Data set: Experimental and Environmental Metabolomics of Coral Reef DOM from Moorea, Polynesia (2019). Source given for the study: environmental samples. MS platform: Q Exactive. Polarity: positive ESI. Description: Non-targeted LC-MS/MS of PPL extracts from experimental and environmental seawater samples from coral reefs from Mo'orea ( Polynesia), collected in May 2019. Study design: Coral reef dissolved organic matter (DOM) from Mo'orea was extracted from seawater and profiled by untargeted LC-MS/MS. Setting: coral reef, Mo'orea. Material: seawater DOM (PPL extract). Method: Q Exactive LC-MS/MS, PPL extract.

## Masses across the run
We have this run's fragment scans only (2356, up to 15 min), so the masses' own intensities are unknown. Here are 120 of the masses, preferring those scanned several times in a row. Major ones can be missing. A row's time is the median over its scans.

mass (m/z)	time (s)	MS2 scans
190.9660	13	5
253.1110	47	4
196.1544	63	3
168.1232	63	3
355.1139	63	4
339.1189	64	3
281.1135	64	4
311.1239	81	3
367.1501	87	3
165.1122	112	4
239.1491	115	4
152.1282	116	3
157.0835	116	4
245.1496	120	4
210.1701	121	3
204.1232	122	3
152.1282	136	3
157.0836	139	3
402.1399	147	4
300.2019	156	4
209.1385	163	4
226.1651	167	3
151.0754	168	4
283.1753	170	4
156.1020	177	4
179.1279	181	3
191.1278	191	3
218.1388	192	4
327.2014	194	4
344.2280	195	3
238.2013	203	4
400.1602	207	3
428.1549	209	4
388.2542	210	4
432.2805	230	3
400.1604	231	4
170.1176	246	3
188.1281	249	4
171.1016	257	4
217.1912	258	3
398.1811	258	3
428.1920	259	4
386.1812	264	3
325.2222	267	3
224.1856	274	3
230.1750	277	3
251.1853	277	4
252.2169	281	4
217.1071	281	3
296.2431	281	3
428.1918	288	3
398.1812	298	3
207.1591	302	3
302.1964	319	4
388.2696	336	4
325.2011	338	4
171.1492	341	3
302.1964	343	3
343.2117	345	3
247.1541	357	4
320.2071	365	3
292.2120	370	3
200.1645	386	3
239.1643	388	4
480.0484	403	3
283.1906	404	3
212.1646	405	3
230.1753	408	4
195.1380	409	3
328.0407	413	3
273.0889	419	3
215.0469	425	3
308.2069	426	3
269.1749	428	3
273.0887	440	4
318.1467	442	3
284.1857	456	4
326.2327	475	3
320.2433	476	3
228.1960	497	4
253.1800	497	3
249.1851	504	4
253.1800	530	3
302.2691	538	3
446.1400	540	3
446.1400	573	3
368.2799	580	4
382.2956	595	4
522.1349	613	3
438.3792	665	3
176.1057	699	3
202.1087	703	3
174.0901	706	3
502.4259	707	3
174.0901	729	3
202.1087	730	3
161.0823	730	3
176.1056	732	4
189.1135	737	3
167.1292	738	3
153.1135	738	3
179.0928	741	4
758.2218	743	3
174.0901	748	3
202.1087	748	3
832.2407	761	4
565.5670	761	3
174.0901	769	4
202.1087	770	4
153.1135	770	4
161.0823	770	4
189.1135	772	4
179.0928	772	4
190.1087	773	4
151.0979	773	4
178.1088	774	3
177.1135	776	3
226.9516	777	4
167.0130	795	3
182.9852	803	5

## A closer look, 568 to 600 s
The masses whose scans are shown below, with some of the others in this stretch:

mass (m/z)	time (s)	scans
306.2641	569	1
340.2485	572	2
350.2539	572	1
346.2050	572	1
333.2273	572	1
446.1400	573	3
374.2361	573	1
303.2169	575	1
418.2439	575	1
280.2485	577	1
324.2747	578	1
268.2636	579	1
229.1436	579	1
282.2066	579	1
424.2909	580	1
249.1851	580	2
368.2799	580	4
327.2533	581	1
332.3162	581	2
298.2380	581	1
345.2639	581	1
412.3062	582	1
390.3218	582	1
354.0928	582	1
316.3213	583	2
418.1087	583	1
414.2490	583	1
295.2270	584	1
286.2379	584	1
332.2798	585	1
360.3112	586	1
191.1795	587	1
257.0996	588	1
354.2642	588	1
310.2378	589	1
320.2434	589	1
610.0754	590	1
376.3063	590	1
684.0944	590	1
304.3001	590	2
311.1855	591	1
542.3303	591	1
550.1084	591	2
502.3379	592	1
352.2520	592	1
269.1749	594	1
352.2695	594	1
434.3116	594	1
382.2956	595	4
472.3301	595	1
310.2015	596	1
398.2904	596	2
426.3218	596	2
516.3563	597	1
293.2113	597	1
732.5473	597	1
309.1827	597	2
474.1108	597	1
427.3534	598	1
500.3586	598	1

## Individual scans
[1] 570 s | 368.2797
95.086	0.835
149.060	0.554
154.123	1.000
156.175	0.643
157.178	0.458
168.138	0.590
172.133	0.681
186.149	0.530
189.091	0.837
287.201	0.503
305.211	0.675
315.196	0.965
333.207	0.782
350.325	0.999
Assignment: Small ions: 172.133 C9H18NO2+, 168.138 C10H18NO+, 156.175 C10H22N+, 154.123 C9H16NO+, 95.086 C7H11+. No formula scored well. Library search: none.

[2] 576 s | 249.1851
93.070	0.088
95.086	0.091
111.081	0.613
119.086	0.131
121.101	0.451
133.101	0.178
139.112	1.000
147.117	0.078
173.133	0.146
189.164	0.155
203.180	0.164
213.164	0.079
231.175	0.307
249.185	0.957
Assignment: Likely formula C16H24O2 ([M+H]+, ion C16H25O2+). Confidence 0.97.
Peaks:
249.185 C16H25O2+ (precursor)
231.175 C16H23O+
213.164 C16H21+
203.180 C15H23+
189.164 C14H21+
173.133 C13H17+
147.117 C11H15+
139.112 C9H15O+
133.101 C10H13+
121.101 C9H13+
119.086 C9H11+
111.081 C7H11O+
95.086 C7H11+
93.070 C7H9+

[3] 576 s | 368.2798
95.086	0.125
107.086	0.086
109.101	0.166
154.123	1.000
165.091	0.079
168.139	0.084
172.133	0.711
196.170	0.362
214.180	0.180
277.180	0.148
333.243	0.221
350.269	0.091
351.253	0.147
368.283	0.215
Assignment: The ion is C21H38NO4+. Confidence 1.00.
Peaks:
368.283 C21H38NO4+ (precursor)
351.253 C21H35O4+
350.269 C21H36NO3+
333.243 C21H33O3+
214.180 C12H24NO2+
196.170 C12H22NO+
172.133 C9H18NO2+
168.139 C10H18NO+
165.091 C10H13O2+
154.123 C9H16NO+
109.101 C8H13+
107.086 C8H11+
95.086 C7H11+

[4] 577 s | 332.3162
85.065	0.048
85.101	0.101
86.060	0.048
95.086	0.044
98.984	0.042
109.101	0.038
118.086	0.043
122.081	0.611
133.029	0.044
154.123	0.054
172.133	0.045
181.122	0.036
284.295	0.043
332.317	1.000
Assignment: Tentative composition C19H42NO3+. Confidence 0.67.
Peaks:
332.317 C19H42NO3+ (precursor)
284.295 C18H38NO+
172.133 C9H18NO2+
154.123 C9H16NO+
122.081 C4H12NO3+
118.086 C5H12NO2+
109.101 C8H13+
95.086 C7H11+
86.060 C4H8NO+
85.101 C6H13+
85.065 C5H9O+

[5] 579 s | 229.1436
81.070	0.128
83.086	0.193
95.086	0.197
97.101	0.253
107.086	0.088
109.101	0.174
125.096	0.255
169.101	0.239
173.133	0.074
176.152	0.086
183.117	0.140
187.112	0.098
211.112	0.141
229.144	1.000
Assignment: The ion is C12H21O4+. Confidence 1.00.
Peaks:
229.144 C12H21O4+ (precursor)
125.096 C8H13O+
109.101 C8H13+
107.086 C8H11+
97.101 C7H13+
95.086 C7H11+
83.086 C6H11+
81.070 C6H9+

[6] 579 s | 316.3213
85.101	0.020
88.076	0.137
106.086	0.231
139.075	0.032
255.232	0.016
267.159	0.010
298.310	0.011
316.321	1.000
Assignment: The ion is C19H42NO2+. Confidence 1.00.
Peaks:
316.321 C19H42NO2+ (precursor)
298.310 C19H40NO+
85.101 C6H13+

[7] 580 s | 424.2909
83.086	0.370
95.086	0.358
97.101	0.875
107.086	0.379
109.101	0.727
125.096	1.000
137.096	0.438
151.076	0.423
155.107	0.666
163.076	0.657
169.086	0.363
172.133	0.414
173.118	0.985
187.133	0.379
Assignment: Candidate ion formulas, none certain: C20H42NO8+, score 0.82. Assuming C20H42NO8+: fragment formulas: 187.133 C10H19O3+, 173.118 C9H17O3+, 172.133 C9H18NO2+, 169.086 C9H13O3+, 163.076 C10H11O2+, 155.107 C9H15O2+, 151.076 C9H11O2+, 137.096 C9H13O+, 125.096 C8H13O+, 109.101 C8H13+, 107.086 C8H11+, 97.101 C7H13+, 95.086 C7H11+, 83.086 C6H11+. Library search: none.

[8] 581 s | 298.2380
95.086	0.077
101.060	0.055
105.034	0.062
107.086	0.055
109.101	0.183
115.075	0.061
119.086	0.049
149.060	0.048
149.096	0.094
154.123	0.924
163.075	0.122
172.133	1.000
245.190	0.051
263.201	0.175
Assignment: The ion is C17H32NO3+. Confidence 1.00.
Peaks:
263.201 C17H27O2+
245.190 C17H25O+
172.133 C9H18NO2+
163.075 C10H11O2+
154.123 C9H16NO+
149.096 C10H13O+
149.060 C9H9O2+
119.086 C9H11+
115.075 C6H11O2+
109.101 C8H13+
107.086 C8H11+
105.034 C7H5O+
101.060 C5H9O2+
95.086 C7H11+

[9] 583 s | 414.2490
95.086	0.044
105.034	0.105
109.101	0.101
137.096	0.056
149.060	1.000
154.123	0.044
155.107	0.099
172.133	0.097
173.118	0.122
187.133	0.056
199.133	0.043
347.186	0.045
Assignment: The ion is C21H36NO7+. Confidence 0.95.
Peaks:
347.186 C20H27O5+
199.133 C11H19O3+
187.133 C10H19O3+
173.118 C9H17O3+
172.133 C9H18NO2+
155.107 C9H15O2+
154.123 C9H16NO+
149.060 C9H9O2+
137.096 C9H13O+
109.101 C8H13+
105.034 C7H5O+
95.086 C7H11+

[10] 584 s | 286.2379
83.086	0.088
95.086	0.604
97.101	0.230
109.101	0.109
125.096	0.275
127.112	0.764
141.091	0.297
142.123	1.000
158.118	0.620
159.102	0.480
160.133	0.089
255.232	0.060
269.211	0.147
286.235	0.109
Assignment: The ion is C16H32NO3+. Confidence 0.97.
Peaks:
286.235 C16H32NO3+ (precursor)
269.211 C16H29O3+
160.133 C8H18NO2+
159.102 C8H15O3+
158.118 C8H16NO2+
141.091 C8H13O2+
127.112 C8H15O+
125.096 C8H13O+
109.101 C8H13+
97.101 C7H13+
95.086 C7H11+
83.086 C6H11+

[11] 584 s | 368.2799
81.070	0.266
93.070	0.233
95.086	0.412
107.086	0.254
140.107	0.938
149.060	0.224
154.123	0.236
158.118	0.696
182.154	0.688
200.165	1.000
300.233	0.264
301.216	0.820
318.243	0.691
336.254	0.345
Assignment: The ion is C21H38NO4+. Confidence 0.97.
Peaks:
336.254 C20H34NO3+
318.243 C20H32NO2+
301.216 C20H29O2+
300.233 C20H30NO+
200.165 C11H22NO2+
182.154 C11H20NO+
158.118 C8H16NO2+
154.123 C9H16NO+
149.060 C9H9O2+
140.107 C8H14NO+
107.086 C8H11+
95.086 C7H11+
93.070 C7H9+
81.070 C6H9+

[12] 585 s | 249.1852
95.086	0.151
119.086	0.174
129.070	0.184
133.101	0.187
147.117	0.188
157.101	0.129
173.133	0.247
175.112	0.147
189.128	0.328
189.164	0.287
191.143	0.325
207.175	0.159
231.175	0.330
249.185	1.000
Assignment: The ion is C16H25O2+. Confidence 1.00.
Peaks:
249.185 C16H25O2+ (precursor)
231.175 C16H23O+
207.175 C14H23O+
191.143 C13H19O+
189.164 C14H21+
189.128 C13H17O+
175.112 C12H15O+
173.133 C13H17+
147.117 C11H15+
133.101 C10H13+
129.070 C10H9+
119.086 C9H11+
95.086 C7H11+

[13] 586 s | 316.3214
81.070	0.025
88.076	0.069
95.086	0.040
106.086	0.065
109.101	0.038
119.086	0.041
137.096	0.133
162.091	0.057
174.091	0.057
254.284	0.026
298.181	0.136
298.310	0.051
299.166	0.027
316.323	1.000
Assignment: Tentative composition C19H42NO2+. A better scan would help confirm this.

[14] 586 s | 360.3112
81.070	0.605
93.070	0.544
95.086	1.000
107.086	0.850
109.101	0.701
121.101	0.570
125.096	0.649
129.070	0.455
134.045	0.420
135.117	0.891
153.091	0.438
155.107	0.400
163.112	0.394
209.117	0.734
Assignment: The ion is C20H42NO4+. Confidence 0.94.
Peaks:
163.112 C11H15O+
155.107 C9H15O2+
153.091 C9H13O2+
135.117 C10H15+
129.070 C10H9+
125.096 C8H13O+
121.101 C9H13+
109.101 C8H13+
107.086 C8H11+
95.086 C7H11+
93.070 C7H9+
81.070 C6H9+

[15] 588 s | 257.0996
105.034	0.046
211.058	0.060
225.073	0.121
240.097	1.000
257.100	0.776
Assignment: Likely formula C16H16OS ([M+H]+, ion C16H17OS+). Confidence 0.90.
Ranked candidates for C16H16OS [M+H]+:
3-ethyl-8-methyl-6H-benzo[c]thiochromene 5-oxide, CCc1ccc2c(c1)S(=O)Cc1cc(C)ccc1-2: 0.04
2,9,9-trimethylthioxanthene 10-oxide, Cc1ccc2c(c1)C(C)(C)c1ccccc1S2=O: 0.03
CCc1ccc2c(c1)S(=O)c1cc(CC)ccc1-2 (in silico): 0.03
none of these: 0.90
Peaks:
257.100 C16H17OS+ (precursor)
240.097 C16H16S+•
225.073 C15H13S+
211.058 C14H11S+
105.034 C7H5O+

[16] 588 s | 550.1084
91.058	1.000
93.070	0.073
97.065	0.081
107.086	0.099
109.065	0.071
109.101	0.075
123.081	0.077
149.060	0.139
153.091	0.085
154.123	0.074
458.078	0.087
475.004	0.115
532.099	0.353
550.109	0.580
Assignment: Losses from the precursor: H2O to 532.099. Small ions: 154.123 C9H16NO+, 153.091 C9H13O2+, 123.081 C8H11O+, 109.101 C8H13+, 109.065 C7H9O+, 107.086 C8H11+, 97.065 C6H9O+, 93.070 C7H9+. No formula scored well. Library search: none.

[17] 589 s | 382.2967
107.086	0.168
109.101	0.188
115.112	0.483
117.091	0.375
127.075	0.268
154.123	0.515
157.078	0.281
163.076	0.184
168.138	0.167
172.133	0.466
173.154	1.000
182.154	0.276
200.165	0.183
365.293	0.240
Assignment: Small ions: 173.154 C10H21O2+, 172.133 C9H18NO2+, 168.138 C10H18NO+, 154.123 C9H16NO+, 127.075 C7H11O2+, 117.091 C6H13O2+, 115.112 C7H15O+, 109.101 C8H13+, 107.086 C8H11+. No formula scored well. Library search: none.

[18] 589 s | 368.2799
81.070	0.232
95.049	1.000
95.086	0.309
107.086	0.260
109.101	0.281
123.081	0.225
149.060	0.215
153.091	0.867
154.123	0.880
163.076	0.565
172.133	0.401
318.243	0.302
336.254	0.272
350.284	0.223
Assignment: The ion is C21H38NO4+. Confidence 0.96.
Peaks:
336.254 C20H34NO3+
318.243 C20H32NO2+
172.133 C9H18NO2+
163.076 C10H11O2+
154.123 C9H16NO+
153.091 C9H13O2+
149.060 C9H9O2+
123.081 C8H11O+
109.101 C8H13+
107.086 C8H11+
95.086 C7H11+
95.049 C6H7O+
81.070 C6H9+

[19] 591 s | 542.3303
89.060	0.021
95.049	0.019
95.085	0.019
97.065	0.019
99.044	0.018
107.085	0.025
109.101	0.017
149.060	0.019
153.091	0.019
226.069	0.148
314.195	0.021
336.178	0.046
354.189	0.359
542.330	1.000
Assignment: Likely formula C26H49NO9 ([M+Na]+, ion C26H49NNaO9+). This ion alone may not settle the call. Confidence 0.86.
Peaks:
542.330 C26H49NNaO9+ (precursor)
354.189 C16H29NNaO6+
336.178 C16H27NNaO5+
314.195 C16H28NO5+
226.069 C8H13NNaO5+
153.091 C9H13O2+
149.060 C9H9O2+
109.101 C8H13+
107.085 C8H11+
99.044 C5H7O2+
97.065 C6H9O+
95.085 C7H11+
95.049 C6H7O+
89.060 C4H9O2+

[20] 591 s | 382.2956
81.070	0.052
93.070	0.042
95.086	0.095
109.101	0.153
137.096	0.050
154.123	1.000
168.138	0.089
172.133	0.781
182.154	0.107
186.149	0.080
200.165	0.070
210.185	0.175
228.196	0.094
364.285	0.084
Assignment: The ion is C22H40NO4+. Confidence 0.97.
Peaks:
364.285 C22H38NO3+
228.196 C13H26NO2+
210.185 C13H24NO+
200.165 C11H22NO2+
186.149 C10H20NO2+
182.154 C11H20NO+
172.133 C9H18NO2+
168.138 C10H18NO+
154.123 C9H16NO+
137.096 C9H13O+
109.101 C8H13+
95.086 C7H11+
93.070 C7H9+
81.070 C6H9+

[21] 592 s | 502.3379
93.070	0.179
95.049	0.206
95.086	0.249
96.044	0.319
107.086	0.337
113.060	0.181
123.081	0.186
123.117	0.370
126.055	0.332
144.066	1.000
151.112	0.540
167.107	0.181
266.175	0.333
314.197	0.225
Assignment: Likely formula C26H47NO8 ([M+H]+, ion C26H48NO8+). Confidence 0.85.
Peaks:
314.197 C16H28NO5+
266.175 C15H24NO3+
167.107 C10H15O2+
151.112 C10H15O+
144.066 C6H10NO3+
126.055 C6H8NO2+
123.117 C9H15+
123.081 C8H11O+
113.060 C6H9O2+
107.086 C8H11+
96.044 C5H6NO+
95.086 C7H11+
95.049 C6H7O+
93.070 C7H9+

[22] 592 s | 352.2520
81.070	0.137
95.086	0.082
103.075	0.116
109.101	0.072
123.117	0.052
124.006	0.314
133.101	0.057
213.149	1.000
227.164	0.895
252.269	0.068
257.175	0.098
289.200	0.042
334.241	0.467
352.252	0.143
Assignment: Likely formula C17H37NO4S ([M+H]+, ion C17H38NO4S+). Much of the strong signal is not assigned to this ion.

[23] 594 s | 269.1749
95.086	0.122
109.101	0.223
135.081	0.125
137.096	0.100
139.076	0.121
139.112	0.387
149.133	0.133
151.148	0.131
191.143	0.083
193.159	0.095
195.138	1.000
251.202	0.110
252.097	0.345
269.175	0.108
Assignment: Likely formula C15H24O4 ([M+H]+, ion C15H25O4+). Confidence 0.88.
Peaks:
269.175 C15H25O4+ (precursor)
195.138 C12H19O2+
193.159 C13H21O+
191.143 C13H19O+
151.148 C11H19+
149.133 C11H17+
139.112 C9H15O+
139.076 C8H11O2+
137.096 C9H13O+
135.081 C9H11O+
109.101 C8H13+
95.086 C7H11+

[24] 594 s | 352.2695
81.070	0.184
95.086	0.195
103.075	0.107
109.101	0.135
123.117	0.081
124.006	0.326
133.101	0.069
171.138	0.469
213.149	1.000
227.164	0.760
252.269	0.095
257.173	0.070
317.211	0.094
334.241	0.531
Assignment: Tentative composition C17H38NO6+. This ion alone may not settle the call. Much of the strong signal is not assigned to this ion.

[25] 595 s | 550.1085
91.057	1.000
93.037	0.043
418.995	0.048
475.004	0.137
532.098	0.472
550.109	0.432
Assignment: Losses from the precursor: H2O to 532.098. Candidate ion formulas, none certain: C17H28NO17S+, score 0.10. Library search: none.

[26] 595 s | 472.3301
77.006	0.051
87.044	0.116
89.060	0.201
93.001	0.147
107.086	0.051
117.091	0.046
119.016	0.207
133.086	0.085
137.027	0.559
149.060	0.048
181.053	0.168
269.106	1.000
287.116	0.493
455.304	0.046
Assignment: Small ions: 133.086 C6H13O3+, 107.086 C8H11+, 89.060 C4H9O2+, 87.044 C4H7O2+. No formula scored well. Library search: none.

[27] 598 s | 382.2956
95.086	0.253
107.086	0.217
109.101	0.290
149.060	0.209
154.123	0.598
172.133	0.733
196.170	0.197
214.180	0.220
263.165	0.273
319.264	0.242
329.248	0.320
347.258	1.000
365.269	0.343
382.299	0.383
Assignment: The ion is C22H40NO4+. Confidence 1.00.
Peaks:
382.299 C22H40NO4+ (precursor)
365.269 C22H37O4+
347.258 C22H35O3+
329.248 C22H33O2+
319.264 C21H35O2+
214.180 C12H24NO2+
196.170 C12H22NO+
172.133 C9H18NO2+
154.123 C9H16NO+
149.060 C9H9O2+
109.101 C8H13+
107.086 C8H11+
95.086 C7H11+

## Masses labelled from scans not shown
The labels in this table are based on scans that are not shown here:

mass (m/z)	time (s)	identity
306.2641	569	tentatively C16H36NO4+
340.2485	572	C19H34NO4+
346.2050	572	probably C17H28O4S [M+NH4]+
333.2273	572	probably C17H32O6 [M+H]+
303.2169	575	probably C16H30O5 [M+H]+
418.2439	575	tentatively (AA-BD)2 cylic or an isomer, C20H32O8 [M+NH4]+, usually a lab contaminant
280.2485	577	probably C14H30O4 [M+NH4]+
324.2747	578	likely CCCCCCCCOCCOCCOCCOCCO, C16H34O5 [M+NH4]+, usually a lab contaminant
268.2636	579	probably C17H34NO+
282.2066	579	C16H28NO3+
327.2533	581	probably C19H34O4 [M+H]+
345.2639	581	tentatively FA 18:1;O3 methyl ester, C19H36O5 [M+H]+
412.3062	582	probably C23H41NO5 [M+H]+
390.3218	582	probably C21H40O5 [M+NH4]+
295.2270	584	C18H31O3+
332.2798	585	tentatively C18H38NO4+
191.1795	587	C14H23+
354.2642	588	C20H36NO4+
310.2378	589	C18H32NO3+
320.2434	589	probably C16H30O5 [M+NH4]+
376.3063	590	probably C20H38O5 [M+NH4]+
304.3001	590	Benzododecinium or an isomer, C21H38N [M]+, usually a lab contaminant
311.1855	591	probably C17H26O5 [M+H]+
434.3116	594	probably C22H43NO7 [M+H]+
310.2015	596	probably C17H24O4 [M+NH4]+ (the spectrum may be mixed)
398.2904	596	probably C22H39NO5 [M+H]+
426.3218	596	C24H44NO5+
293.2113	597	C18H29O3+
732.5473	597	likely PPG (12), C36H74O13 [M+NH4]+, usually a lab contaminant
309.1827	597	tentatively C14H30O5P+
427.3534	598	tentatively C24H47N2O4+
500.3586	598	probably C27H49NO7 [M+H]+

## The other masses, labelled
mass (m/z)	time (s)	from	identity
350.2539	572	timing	probably [M+NH4]+ of the molecule that gives 333.2273 (C17H32O6)
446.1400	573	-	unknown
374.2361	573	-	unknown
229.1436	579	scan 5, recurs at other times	C12H21O4+ (perhaps background, or a peak's tail)
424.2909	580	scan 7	unknown
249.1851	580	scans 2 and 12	probably C16H24O2 [M+H]+
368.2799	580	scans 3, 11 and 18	C21H38NO4+
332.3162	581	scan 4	tentatively C19H42NO3+
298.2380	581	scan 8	C17H32NO3+
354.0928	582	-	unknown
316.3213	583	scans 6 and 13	C19H42NO2+
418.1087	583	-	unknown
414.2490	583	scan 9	C21H36NO7+
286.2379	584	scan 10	C16H32NO3+
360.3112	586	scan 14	C20H42NO4+
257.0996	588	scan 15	probably C16H16OS [M+H]+
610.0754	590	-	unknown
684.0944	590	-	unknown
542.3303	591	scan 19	probably C26H49NO9 [M+Na]+
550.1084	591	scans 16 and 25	unknown
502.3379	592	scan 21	probably C26H47NO8 [M+H]+
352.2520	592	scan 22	probably C17H37NO4S [M+H]+ (the spectrum may be mixed)
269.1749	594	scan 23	probably C15H24O4 [M+H]+
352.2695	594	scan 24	tentatively C17H38NO6+ (the spectrum may be mixed)
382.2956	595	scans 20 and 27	C22H40NO4+
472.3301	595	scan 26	unknown
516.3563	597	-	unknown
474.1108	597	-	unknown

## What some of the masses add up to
- At 572 s, 2 masses probably come from one molecule, C17H32O6: 333.2273 [M+H]+ and 350.2539 [M+NH4]+.